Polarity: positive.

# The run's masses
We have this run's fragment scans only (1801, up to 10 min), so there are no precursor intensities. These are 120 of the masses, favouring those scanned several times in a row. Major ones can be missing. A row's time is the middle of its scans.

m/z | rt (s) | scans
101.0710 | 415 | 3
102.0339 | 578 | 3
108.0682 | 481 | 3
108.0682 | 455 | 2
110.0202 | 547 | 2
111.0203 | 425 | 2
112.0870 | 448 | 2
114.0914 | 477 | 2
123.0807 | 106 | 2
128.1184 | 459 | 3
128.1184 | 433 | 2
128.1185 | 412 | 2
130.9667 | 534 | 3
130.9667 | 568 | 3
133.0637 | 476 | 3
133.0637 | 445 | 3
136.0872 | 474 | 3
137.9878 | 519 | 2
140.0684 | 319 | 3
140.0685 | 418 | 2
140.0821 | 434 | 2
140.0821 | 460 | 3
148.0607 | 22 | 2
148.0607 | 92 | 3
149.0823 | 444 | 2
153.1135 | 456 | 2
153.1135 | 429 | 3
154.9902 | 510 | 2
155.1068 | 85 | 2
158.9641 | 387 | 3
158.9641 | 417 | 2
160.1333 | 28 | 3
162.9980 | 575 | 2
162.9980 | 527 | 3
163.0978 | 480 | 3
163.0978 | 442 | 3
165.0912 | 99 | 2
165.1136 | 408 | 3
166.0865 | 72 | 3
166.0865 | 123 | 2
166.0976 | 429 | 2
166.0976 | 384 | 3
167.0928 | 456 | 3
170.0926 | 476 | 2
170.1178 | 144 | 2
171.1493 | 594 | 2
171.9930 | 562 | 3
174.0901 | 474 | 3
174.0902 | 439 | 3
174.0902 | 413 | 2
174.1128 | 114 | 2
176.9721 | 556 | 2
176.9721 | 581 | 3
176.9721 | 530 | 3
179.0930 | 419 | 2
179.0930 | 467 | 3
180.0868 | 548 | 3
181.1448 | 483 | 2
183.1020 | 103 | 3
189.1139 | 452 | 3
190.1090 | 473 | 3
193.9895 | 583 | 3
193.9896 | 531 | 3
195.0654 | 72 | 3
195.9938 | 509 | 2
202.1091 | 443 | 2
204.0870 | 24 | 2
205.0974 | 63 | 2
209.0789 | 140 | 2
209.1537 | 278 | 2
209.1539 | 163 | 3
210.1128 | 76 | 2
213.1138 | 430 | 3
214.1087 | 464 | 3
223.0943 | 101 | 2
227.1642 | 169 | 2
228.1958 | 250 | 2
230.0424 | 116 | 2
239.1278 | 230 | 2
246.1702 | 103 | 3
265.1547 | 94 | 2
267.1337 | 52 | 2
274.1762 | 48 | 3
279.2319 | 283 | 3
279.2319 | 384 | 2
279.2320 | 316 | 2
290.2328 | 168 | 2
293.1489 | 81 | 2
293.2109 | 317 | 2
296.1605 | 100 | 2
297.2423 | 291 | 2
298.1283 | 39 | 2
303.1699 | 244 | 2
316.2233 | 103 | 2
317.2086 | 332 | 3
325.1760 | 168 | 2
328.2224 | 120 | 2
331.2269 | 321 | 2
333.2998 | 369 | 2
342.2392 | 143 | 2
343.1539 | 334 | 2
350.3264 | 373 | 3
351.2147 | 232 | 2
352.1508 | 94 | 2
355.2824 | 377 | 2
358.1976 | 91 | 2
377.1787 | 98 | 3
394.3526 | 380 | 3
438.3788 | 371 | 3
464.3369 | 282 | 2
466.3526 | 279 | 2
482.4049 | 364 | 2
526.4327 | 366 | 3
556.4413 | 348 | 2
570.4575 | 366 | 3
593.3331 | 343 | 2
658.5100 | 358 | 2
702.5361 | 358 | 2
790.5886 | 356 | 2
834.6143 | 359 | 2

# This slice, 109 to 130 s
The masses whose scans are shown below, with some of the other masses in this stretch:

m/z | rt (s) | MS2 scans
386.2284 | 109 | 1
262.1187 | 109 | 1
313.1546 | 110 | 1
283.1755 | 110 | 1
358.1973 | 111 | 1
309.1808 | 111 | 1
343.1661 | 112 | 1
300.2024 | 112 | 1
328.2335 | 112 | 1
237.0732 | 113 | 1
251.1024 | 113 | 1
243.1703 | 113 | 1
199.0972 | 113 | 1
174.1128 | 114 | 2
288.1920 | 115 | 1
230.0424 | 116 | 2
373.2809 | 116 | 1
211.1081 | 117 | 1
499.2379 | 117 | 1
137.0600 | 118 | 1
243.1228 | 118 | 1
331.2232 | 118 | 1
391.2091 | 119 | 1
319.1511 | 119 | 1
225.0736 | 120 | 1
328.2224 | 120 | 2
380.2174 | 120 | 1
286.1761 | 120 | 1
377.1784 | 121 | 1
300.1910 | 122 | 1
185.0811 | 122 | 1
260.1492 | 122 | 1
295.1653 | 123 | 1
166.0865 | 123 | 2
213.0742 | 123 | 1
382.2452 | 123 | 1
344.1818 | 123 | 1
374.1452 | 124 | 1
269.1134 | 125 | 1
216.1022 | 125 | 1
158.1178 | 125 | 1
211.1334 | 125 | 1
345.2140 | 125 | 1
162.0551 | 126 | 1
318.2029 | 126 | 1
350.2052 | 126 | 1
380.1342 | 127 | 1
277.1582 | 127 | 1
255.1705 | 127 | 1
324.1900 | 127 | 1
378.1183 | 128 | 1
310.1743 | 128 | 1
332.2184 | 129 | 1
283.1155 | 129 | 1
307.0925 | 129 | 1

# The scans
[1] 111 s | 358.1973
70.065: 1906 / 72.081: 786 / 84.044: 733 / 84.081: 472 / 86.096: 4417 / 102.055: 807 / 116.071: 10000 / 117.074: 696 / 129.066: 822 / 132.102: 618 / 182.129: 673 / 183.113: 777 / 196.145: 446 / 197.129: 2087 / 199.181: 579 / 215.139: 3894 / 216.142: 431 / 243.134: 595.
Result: [M+H]+ of C16H27N3O6; a weak lead is Glu-Leu-Pro, CC(C)CC(NC(=O)C(N)CCC(=O)O)C(=O)N1CCCC1C(=O)O or something close to it. (p = 0.52). Likely class: Carboxylic acids and derivatives.
Candidates for C16H27N3O6 [M+H]+, with the chance of each: Glu-Leu-Pro, CC(C)CC(NC(=O)C(N)CCC(=O)O)C(=O)N1CCCC1C(=O)O: 0.40 | Glu-Ile-Pro, CCC(C)C(NC(=O)C(N)CCC(=O)O)C(=O)N1CCCC1C(=O)O: 0.05 | not listed: 0.55
Peak formulas, by exact mass: 70.065 = C4H8N+ | 72.081 = C4H10N+ | 84.044 = C4H6NO+ | 84.081 = C5H10N+ | 86.096 = C5H12N+ | 102.055 = C4H8NO2+ | 116.071 = C5H10NO2+ | 129.066 = C5H9N2O2+ | 132.102 = C6H14NO2+ | 182.129 = C9H16N3O+ | 183.113 = C9H15N2O2+ | 196.145 = C10H18N3O+ | 197.129 = C10H17N2O2+ | 199.181 = C11H23N2O+ | 215.139 = C10H19N2O3+ | 243.134 = C11H19N2O4+

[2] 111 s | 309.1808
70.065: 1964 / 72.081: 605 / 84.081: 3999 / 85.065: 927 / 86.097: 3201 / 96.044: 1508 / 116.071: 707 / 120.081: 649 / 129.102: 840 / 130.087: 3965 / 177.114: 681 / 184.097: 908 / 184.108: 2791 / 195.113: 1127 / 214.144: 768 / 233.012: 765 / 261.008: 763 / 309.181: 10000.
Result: Ion formula probably C16H25N2O4+. (p = 0.64).
Peak formulas, by exact mass: 70.065 = C4H8N+ | 72.081 = C4H10N+ | 84.081 = C5H10N+ | 85.065 = C5H9O+ | 86.097 = C5H12N+ | 96.044 = C5H6NO+ | 116.071 = C5H10NO2+ | 120.081 = C8H10N+ | 129.102 = C6H13N2O+ | 130.087 = C6H12NO2+ | 184.097 = C9H14NO3+ | 195.113 = C10H15N2O2+ | 214.144 = C11H20NO3+ loss of C5H5NO | 309.181 = precursor

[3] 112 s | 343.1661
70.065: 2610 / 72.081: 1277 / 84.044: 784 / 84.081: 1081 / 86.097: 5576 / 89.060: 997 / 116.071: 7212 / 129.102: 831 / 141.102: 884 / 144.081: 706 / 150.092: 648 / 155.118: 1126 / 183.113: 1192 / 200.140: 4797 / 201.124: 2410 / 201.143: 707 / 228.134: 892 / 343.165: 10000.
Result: Low-mass fragments fit 155.118 C8H15N2O+, 150.092 C9H12NO+, 144.081 C10H10N+, 141.102 C7H13N2O+, 129.102 C6H13N2O+, 116.071 C5H10NO2+, 89.060 C4H9O2+, 86.097 C5H12N+, 84.081 C5H10N+, 84.044 C4H6NO+, 72.081 C4H10N+, 70.065 C4H8N+. No confident formula. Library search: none.

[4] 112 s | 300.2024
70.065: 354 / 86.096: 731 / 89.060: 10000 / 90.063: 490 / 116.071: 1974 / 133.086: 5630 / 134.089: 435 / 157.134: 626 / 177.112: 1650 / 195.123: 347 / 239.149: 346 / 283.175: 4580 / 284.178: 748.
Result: C12H26O7, seen as [M+NH4]+; assigned to Hexaethylene glycol, OCCOCCOCCOCCOCCOCCO. (p = 0.97). Likely class: Organooxygen compounds.
Candidates for C12H26O7 [M+NH4]+, with the chance of each: Hexaethylene glycol, OCCOCCOCCOCCOCCOCCO: 0.97 | not listed: 0.03
Peak formulas, by exact mass: 89.060 = C4H9O2+ (piece *CCOCCO) | 133.086 = C6H13O3+ (piece *CCOCCOCCO) | 283.175 = C12H27O7+ loss of NH3

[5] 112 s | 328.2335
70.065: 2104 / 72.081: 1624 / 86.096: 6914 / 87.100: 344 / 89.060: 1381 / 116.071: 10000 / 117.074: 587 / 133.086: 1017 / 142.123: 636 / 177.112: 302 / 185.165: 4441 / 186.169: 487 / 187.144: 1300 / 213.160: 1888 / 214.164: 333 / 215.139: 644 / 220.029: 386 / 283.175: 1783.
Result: Ion formula probably C14H34NO7+. (p = 0.88). Likely class: Organooxygen compounds. A better scan would help confirm this.
Peak formulas, by exact mass: 89.060 = C4H9O2+ | 133.086 = C6H13O3+ | 283.175 = C12H27O7+ loss of C2H7N

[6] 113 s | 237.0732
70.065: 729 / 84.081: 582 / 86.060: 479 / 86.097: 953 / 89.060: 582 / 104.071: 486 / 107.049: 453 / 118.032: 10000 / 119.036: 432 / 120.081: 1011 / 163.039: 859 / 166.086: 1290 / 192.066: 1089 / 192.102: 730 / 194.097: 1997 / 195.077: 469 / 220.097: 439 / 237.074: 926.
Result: Low-mass fragments fit 89.060 C4H9O2+, 86.097 C5H12N+, 84.081 C5H10N+, 70.065 C4H8N+. No confident formula. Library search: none.

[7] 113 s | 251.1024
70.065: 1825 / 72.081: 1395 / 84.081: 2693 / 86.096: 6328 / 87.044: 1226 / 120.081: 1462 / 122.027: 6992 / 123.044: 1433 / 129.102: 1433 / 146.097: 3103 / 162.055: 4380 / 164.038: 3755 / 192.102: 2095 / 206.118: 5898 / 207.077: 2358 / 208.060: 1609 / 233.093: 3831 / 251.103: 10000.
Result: Ion formula probably C12H15N2O4+. (p = 0.55).
Peak formulas, by exact mass: 70.065 = C4H8N+ | 72.081 = C4H10N+ | 84.081 = C5H10N+ | 87.044 = C4H7O2+ | 120.081 = C8H10N+ | 123.044 = C7H7O2+ | 146.097 = C10H12N+ | 162.055 = C9H8NO2+ loss of C3H7NO2 | 192.102 = C11H14NO2+ loss of CHNO2 | 207.077 = C10H11N2O3+ loss of C2H4O | 208.060 = C10H10NO4+ loss of C2H5N | 233.093 = C12H13N2O3+ loss of H2O | 251.103 = precursor

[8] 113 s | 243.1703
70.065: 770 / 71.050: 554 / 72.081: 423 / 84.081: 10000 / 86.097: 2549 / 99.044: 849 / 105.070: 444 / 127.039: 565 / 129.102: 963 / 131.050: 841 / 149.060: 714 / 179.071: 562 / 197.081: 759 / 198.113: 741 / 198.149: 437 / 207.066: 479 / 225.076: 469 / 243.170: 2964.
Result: Likely formula C12H22N2O3 ([M+H]+, ion C12H23N2O3+). (p = 0.81). Likely class: Carboxylic acids and derivatives.
Peak formulas, by exact mass: 70.065 = C4H8N+ | 71.050 = C4H7O+ | 72.081 = C4H10N+ | 84.081 = C5H10N+ | 86.097 = C5H12N+ | 99.044 = C5H7O2+ | 105.070 = C8H9+ | 127.039 = C6H7O3+ | 129.102 = C6H13N2O+ | 131.050 = C9H7O+ | 198.113 = C10H16NO3+ loss of C2H7N | 198.149 = C11H20NO2+ loss of CH3NO | 243.170 = precursor

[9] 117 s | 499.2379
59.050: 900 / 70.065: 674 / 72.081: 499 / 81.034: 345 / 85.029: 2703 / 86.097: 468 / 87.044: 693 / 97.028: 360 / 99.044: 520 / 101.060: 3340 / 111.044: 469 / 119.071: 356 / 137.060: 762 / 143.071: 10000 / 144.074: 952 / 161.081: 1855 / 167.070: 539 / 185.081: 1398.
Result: Composition C21H39O13+; not identified further. (p = 0.94).
Peak formulas, by exact mass: 59.050 = C3H7O+ | 85.029 = C4H5O2+ | 87.044 = C4H7O2+ | 99.044 = C5H7O2+ | 101.060 = C5H9O2+ | 111.044 = C6H7O2+ | 137.060 = C8H9O2+ | 143.071 = C7H11O3+ | 161.081 = C7H13O4+ | 167.070 = C9H11O3+ | 185.081 = C9H13O4+

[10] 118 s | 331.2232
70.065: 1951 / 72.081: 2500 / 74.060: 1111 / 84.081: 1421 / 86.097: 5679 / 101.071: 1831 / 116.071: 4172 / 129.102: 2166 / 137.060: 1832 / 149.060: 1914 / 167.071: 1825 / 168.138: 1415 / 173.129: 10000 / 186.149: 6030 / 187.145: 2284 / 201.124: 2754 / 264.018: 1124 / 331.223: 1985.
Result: Likely formula C16H30N2O5 ([M+H]+, ion C16H31N2O5+). (p = 0.91). Likely class: Carboxylic acids and derivatives.
Peak formulas, by exact mass: 70.065 = C4H8N+ | 72.081 = C4H10N+ | 74.060 = C3H8NO+ | 84.081 = C5H10N+ | 86.097 = C5H12N+ | 101.071 = C4H9N2O+ | 116.071 = C5H10NO2+ | 129.102 = C6H13N2O+ | 137.060 = C8H9O2+ | 149.060 = C9H9O2+ | 167.071 = C9H11O3+ | 168.138 = C10H18NO+ | 173.129 = C8H17N2O2+ | 186.149 = C10H20NO2+ | 187.145 = C9H19N2O2+ | 201.124 = C9H17N2O3+ | 331.223 = precursor

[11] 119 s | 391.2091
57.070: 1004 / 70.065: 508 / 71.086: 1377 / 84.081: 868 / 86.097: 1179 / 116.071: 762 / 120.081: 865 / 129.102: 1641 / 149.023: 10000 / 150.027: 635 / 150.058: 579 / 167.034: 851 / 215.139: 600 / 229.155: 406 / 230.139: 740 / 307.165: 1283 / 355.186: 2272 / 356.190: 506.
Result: Low-mass fragments fit 129.102 C6H13N2O+, 120.081 C8H10N+, 116.071 C5H10NO2+, 86.097 C5H12N+, 84.081 C5H10N+, 71.086 C5H11+, 70.065 C4H8N+, 57.070 C4H9+. Ranked ion formulas (unconfirmed): C18H27N6O4+ 0.15. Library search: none.

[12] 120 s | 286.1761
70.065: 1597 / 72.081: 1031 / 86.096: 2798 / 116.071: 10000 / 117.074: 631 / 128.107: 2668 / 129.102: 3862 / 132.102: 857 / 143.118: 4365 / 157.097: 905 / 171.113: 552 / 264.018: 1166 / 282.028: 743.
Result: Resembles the [M+H]+ spectrum of Leucylproline (CC(C)CC(N)C(=O)N1CCCC1C(=O)O, m/z 229.1547); the precursor differs by +C2H3NO. Formula C13H23N3O4, [M+H]+. The formula is firmer than the structure.
Peak formulas, by exact mass: 70.065 = C4H8N+ | 72.081 = C4H10N+ | 86.096 = C5H12N+ | 116.071 = C5H10NO2+ | 129.102 = C6H13N2O+ | 132.102 = C6H14NO2+ | 143.118 = C7H15N2O+

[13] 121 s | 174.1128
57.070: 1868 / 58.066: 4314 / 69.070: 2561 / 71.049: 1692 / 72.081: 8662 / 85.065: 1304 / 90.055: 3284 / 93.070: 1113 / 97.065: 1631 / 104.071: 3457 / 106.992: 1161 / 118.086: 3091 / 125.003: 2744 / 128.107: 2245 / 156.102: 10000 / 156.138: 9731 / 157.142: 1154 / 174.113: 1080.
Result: Likely formula C8H15NO3 ([M+H]+, ion C8H16NO3+). (p = 0.93).
Peak formulas, by exact mass: 57.070 = C4H9+ | 58.066 = C3H8N+ | 69.070 = C5H9+ | 71.049 = C4H7O+ | 72.081 = C4H10N+ | 85.065 = C5H9O+ loss of C3H7NO2 | 90.055 = C3H8NO2+ loss of C5H8O | 93.070 = C7H9+ | 97.065 = C6H9O+ loss of C2H7NO2 | 104.071 = C4H10NO2+ loss of C4H6O | 118.086 = C5H12NO2+ loss of C3H4O | 128.107 = C7H14NO+ loss of CH2O2 | 156.102 = C8H14NO2+ loss of H2O | 174.113 = precursor

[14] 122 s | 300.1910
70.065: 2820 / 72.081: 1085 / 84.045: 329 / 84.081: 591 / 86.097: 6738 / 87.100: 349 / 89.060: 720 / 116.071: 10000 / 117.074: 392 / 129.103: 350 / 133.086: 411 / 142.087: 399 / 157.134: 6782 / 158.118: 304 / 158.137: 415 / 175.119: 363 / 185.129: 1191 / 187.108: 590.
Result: Likely formula C14H25N3O4 ([M+H]+, ion C14H26N3O4+). (p = 0.97). Likely class: Carboxylic acids and derivatives.
Candidates for C14H25N3O4 [M+H]+, with the chance of each: Ala-Ile-Pro, CCC(C)C(NC(=O)C(C)N)C(=O)N1CCCC1C(=O)O: 0.50 | Ala-Leu-Pro, CC(C)CC(NC(=O)C(C)N)C(=O)N1CCCC1C(=O)O: 0.04 | Leu-Ala-Pro, CC(C)CC(N)C(=O)NC(C)C(=O)N1CCCC1C(=O)O: 0.03 | not listed: 0.43
Peak formulas, by exact mass: 70.065 = C4H8N+ | 72.081 = C4H10N+ | 84.081 = C5H10N+ | 86.097 = C5H12N+ | 116.071 = C5H10NO2+ | 157.134 = C8H17N2O+ | 185.129 = C9H17N2O2+ | 187.108 = C8H15N2O3+

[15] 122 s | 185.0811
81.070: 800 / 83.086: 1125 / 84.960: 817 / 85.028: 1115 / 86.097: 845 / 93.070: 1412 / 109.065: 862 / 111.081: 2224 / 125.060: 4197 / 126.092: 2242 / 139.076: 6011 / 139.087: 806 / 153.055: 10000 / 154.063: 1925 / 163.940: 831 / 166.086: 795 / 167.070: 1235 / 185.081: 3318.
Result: Composition C9H13O4+; not identified further. (p = 1.00).
Peak formulas, by exact mass: 81.070 = C6H9+ | 83.086 = C6H11+ | 85.028 = C4H5O2+ | 93.070 = C7H9+ loss of C2H4O4 | 109.065 = C7H9O+ loss of C2H4O3 | 111.081 = C7H11O+ loss of C2H2O3 | 125.060 = C7H9O2+ loss of C2H4O2 | 139.076 = C8H11O2+ loss of CH2O2 | 153.055 = C8H9O3+ loss of CH4O | 154.063 = C8H10O3+• | 167.070 = C9H11O3+ loss of H2O | 185.081 = precursor

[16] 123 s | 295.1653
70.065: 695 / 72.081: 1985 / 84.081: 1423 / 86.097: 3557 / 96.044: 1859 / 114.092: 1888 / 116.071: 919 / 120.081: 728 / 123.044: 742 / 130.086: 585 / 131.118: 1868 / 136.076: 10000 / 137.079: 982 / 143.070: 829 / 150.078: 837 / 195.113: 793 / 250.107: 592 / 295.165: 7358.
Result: Likely formula C15H22N2O4 ([M+H]+, ion C15H23N2O4+). (p = 0.95). Likely class: Carboxylic acids and derivatives.
Peak formulas, by exact mass: 70.065 = C4H8N+ | 72.081 = C4H10N+ | 84.081 = C5H10N+ | 86.097 = C5H12N+ | 96.044 = C5H6NO+ | 114.092 = C6H12NO+ | 116.071 = C5H10NO2+ | 120.081 = C8H10N+ | 123.044 = C7H7O2+ | 130.086 = C6H12NO2+ | 131.118 = C6H15N2O+ | 136.076 = C8H10NO+ | 143.070 = C7H11O3+ | 195.113 = C10H15N2O2+ | 250.107 = C13H16NO4+ loss of C2H7N | 295.165 = precursor

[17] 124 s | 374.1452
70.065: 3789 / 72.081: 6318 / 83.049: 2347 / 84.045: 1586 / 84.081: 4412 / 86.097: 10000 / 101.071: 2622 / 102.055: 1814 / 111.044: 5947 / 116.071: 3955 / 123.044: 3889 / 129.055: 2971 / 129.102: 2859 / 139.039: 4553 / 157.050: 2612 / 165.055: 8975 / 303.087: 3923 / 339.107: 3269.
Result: Composition C16H24NO9+; not identified further. (p = 1.00). Likely class: Organooxygen compounds.
Peak formulas, by exact mass: 83.049 = C5H7O+ | 111.044 = C6H7O2+ | 123.044 = C7H7O2+ | 129.055 = C6H9O3+ | 139.039 = C7H7O3+ | 157.050 = C7H9O4+ | 165.055 = C9H9O3+ | 303.087 = C16H15O6+ | 339.107 = C16H19O8+ loss of H2O + NH3

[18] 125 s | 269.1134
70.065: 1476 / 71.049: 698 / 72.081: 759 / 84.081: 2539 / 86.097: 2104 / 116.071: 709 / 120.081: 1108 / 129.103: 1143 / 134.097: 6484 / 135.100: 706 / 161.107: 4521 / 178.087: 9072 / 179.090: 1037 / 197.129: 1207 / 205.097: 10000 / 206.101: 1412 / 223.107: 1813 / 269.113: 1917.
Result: Likely formula C12H16N2O5 ([M+H]+, ion C12H17N2O5+). (p = 0.96). Likely class: Carboxylic acids and derivatives.
Candidates for C12H16N2O5 [M+H]+, with the chance of each: NC(CCCCn1c(C=O)ccc1C(=O)O)C(=O)O (in silico): 0.18 | not listed: 0.82
Peak formulas, by exact mass: 70.065 = C4H8N+ | 71.049 = C4H7O+ | 72.081 = C4H10N+ | 84.081 = C5H10N+ | 86.097 = C5H12N+ | 116.071 = C5H10NO2+ | 120.081 = C8H10N+ | 129.103 = C6H13N2O+ | 134.097 = C9H12N+ | 161.107 = C10H13N2+ | 178.087 = C10H12NO2+ loss of C2H5NO3 | 197.129 = C10H17N2O2+ loss of C2O3 | 205.097 = C11H13N2O2+ loss of CH2O2 + H2O | 223.107 = C11H15N2O3+ loss of CH2O2 | 269.113 = precursor

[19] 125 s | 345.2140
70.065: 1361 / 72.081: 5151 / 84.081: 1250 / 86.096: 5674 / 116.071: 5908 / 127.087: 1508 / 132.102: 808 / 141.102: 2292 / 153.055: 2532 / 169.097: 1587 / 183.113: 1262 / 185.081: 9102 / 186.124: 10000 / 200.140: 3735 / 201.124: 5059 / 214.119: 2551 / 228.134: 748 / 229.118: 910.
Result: Likely formula C15H28N4O5 ([M+H]+, ion C15H29N4O5+). (p = 0.96).
Peak formulas, by exact mass: 70.065 = C4H8N+ | 72.081 = C4H10N+ | 84.081 = C5H10N+ | 86.096 = C5H12N+ | 116.071 = C5H10NO2+ | 127.087 = C6H11N2O+ | 132.102 = C6H14NO2+ | 141.102 = C7H13N2O+ | 153.055 = C8H9O3+ | 169.097 = C8H13N2O2+ | 183.113 = C9H15N2O2+ | 185.081 = C9H13O4+ | 186.124 = C8H16N3O2+ | 200.140 = C9H18N3O2+ | 201.124 = C9H17N2O3+ | 214.119 = C9H16N3O3+ | 228.134 = C10H18N3O3+ | 229.118 = C10H17N2O4+

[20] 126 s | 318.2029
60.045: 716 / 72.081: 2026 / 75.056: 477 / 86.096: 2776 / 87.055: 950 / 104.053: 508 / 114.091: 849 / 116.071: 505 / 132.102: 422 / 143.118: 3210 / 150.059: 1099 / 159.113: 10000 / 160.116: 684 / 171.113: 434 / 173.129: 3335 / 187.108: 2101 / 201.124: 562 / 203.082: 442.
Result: Likely formula C14H27N3O5 ([M+H]+, ion C14H28N3O5+). (p = 0.97). Likely class: Carboxylic acids and derivatives.
Peak formulas, by exact mass: 60.045 = C2H6NO+ | 72.081 = C4H10N+ | 75.056 = C2H7N2O+ | 86.096 = C5H12N+ | 87.055 = C3H7N2O+ | 114.091 = C6H12NO+ | 116.071 = C5H10NO2+ | 132.102 = C6H14NO2+ | 143.118 = C7H15N2O+ | 159.113 = C7H15N2O2+ | 171.113 = C8H15N2O2+ | 173.129 = C8H17N2O2+ | 187.108 = C8H15N2O3+ | 201.124 = C9H17N2O3+

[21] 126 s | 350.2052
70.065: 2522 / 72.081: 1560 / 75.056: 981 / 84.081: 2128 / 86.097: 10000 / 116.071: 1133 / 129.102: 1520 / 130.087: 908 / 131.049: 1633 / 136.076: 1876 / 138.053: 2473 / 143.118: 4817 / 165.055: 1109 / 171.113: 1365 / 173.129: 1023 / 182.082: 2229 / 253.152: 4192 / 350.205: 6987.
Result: Likely formula C16H29N3O4 ([M+Na]+, ion C16H29N3NaO4+). (p = 0.92).
Peak formulas, by exact mass: 70.065 = C4H8N+ | 72.081 = C4H10N+ | 75.056 = C2H7N2O+ | 84.081 = C5H10N+ | 86.097 = C5H12N+ | 116.071 = C5H10NO2+ | 129.102 = C6H13N2O+ | 130.087 = C6H12NO2+ | 131.049 = C9H7O+ | 136.076 = C8H10NO+ | 138.053 = C5H9NNaO2+ | 143.118 = C7H15N2O+ | 165.055 = C9H9O3+ | 171.113 = C8H15N2O2+ | 173.129 = C8H17N2O2+ | 182.082 = C9H12NO3+ | 253.152 = C11H22N2NaO3+ loss of C5H7NO | 350.205 = precursor

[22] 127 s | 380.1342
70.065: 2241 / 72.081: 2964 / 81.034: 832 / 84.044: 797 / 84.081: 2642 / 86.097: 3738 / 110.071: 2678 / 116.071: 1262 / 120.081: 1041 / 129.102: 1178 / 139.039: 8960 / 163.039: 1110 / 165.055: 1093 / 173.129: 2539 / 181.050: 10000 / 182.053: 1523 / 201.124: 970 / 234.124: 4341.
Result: Composition C18H22NO8+; not identified further. (p = 0.94).
Peak formulas, by exact mass: 81.034 = C5H5O+ | 139.039 = C7H7O3+ | 163.039 = C9H7O3+ | 165.055 = C9H9O3+ | 181.050 = C9H9O4+

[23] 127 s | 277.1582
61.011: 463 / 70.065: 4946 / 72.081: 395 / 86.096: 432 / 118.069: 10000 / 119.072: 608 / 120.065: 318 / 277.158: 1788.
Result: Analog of Met-Leu (CSCCC(N)C(=O)NC(CC(C)C)C(=O)O); mass difference +14.0157, +CH2. That gives C12H24N2O3S ([M+H]+). Likely change: one more CH2 (methylated form or homolog). The link is tentative.
Peak formulas, by exact mass: 61.011 = C2H5S+ | 70.065 = C4H8N+ | 86.096 = C5H12N+ | 118.069 = C5H12NS+ | 277.158 = precursor

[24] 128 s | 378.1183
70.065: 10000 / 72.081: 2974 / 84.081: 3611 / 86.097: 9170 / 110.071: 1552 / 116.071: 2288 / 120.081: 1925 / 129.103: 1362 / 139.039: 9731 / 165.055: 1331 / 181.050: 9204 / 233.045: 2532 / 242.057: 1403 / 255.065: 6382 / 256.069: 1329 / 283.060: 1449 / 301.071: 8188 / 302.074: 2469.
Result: Composition C18H20NO8+; not identified further. (p = 0.98).
Peak formulas, by exact mass: 139.039 = C7H7O3+ | 165.055 = C9H9O3+ | 181.050 = C9H9O4+ | 233.045 = C12H9O5+ | 242.057 = C14H10O4+• | 255.065 = C15H11O4+ | 283.060 = C16H11O5+ | 301.071 = C16H13O6+ loss of C2H7NO2

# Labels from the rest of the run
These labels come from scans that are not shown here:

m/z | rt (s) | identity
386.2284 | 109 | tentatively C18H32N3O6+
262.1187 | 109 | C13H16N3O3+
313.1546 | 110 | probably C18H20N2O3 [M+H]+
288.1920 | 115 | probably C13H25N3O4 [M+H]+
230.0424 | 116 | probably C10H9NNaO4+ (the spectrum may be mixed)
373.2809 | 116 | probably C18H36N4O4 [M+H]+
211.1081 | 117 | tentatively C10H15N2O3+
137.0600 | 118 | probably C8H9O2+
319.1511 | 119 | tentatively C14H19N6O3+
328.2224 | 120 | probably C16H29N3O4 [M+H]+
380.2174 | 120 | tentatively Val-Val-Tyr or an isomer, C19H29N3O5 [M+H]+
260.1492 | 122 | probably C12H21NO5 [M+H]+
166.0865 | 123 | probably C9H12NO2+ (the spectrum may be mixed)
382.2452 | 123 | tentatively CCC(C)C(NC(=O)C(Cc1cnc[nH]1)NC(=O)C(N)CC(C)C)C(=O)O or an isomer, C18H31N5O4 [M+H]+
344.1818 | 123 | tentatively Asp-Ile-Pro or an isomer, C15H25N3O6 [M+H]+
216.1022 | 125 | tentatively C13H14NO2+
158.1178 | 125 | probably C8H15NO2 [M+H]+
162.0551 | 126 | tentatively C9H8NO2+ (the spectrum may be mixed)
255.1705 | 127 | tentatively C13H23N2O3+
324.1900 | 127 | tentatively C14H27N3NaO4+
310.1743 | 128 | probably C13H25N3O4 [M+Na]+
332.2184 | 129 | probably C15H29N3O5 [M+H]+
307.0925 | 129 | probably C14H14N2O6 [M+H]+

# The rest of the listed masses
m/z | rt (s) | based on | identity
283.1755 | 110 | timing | probably [M+H]+ of the molecule that gives 300.2024 (Hexaethylene glycol), usually a lab contaminant
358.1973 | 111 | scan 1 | tentatively Glu-Leu-Pro or an isomer, C16H27N3O6 [M+H]+
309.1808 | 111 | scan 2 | tentatively C16H25N2O4+
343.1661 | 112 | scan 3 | not assigned
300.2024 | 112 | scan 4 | Hexaethylene glycol, C12H26O7 [M+NH4]+, usually a lab contaminant
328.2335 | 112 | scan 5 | tentatively C14H34NO7+
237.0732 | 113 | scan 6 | not assigned
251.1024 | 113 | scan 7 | tentatively C12H15N2O4+
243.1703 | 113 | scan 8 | probably C12H22N2O3 [M+H]+
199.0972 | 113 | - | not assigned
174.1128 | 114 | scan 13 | probably C8H15NO3 [M+H]+
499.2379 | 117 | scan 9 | C21H39O13+
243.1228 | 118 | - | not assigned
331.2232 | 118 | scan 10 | probably C16H30N2O5 [M+H]+
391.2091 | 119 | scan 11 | not assigned
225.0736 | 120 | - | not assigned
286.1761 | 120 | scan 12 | probably C13H23N3O4 [M+H]+
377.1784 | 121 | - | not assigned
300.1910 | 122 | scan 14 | probably C14H25N3O4 [M+H]+
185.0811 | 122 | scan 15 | C9H13O4+
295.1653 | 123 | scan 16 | probably C15H22N2O4 [M+H]+
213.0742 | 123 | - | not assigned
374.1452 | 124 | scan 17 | C16H24NO9+
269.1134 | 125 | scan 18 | probably C12H16N2O5 [M+H]+
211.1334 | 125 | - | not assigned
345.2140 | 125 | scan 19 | probably C15H28N4O5 [M+H]+
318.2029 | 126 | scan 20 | probably C14H27N3O5 [M+H]+
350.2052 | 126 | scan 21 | probably C16H29N3O4 [M+Na]+
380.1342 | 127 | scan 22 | C18H22NO8+
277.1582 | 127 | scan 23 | probably C12H24N2O3S [M+H]+
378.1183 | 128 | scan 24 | C18H20NO8+
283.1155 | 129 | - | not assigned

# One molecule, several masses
- At 112 s, 2 masses probably come from one molecule, Hexaethylene glycol (C12H26O7), usually a lab contaminant: 300.2024 [M+NH4]+ and 283.1755 [M+H]+.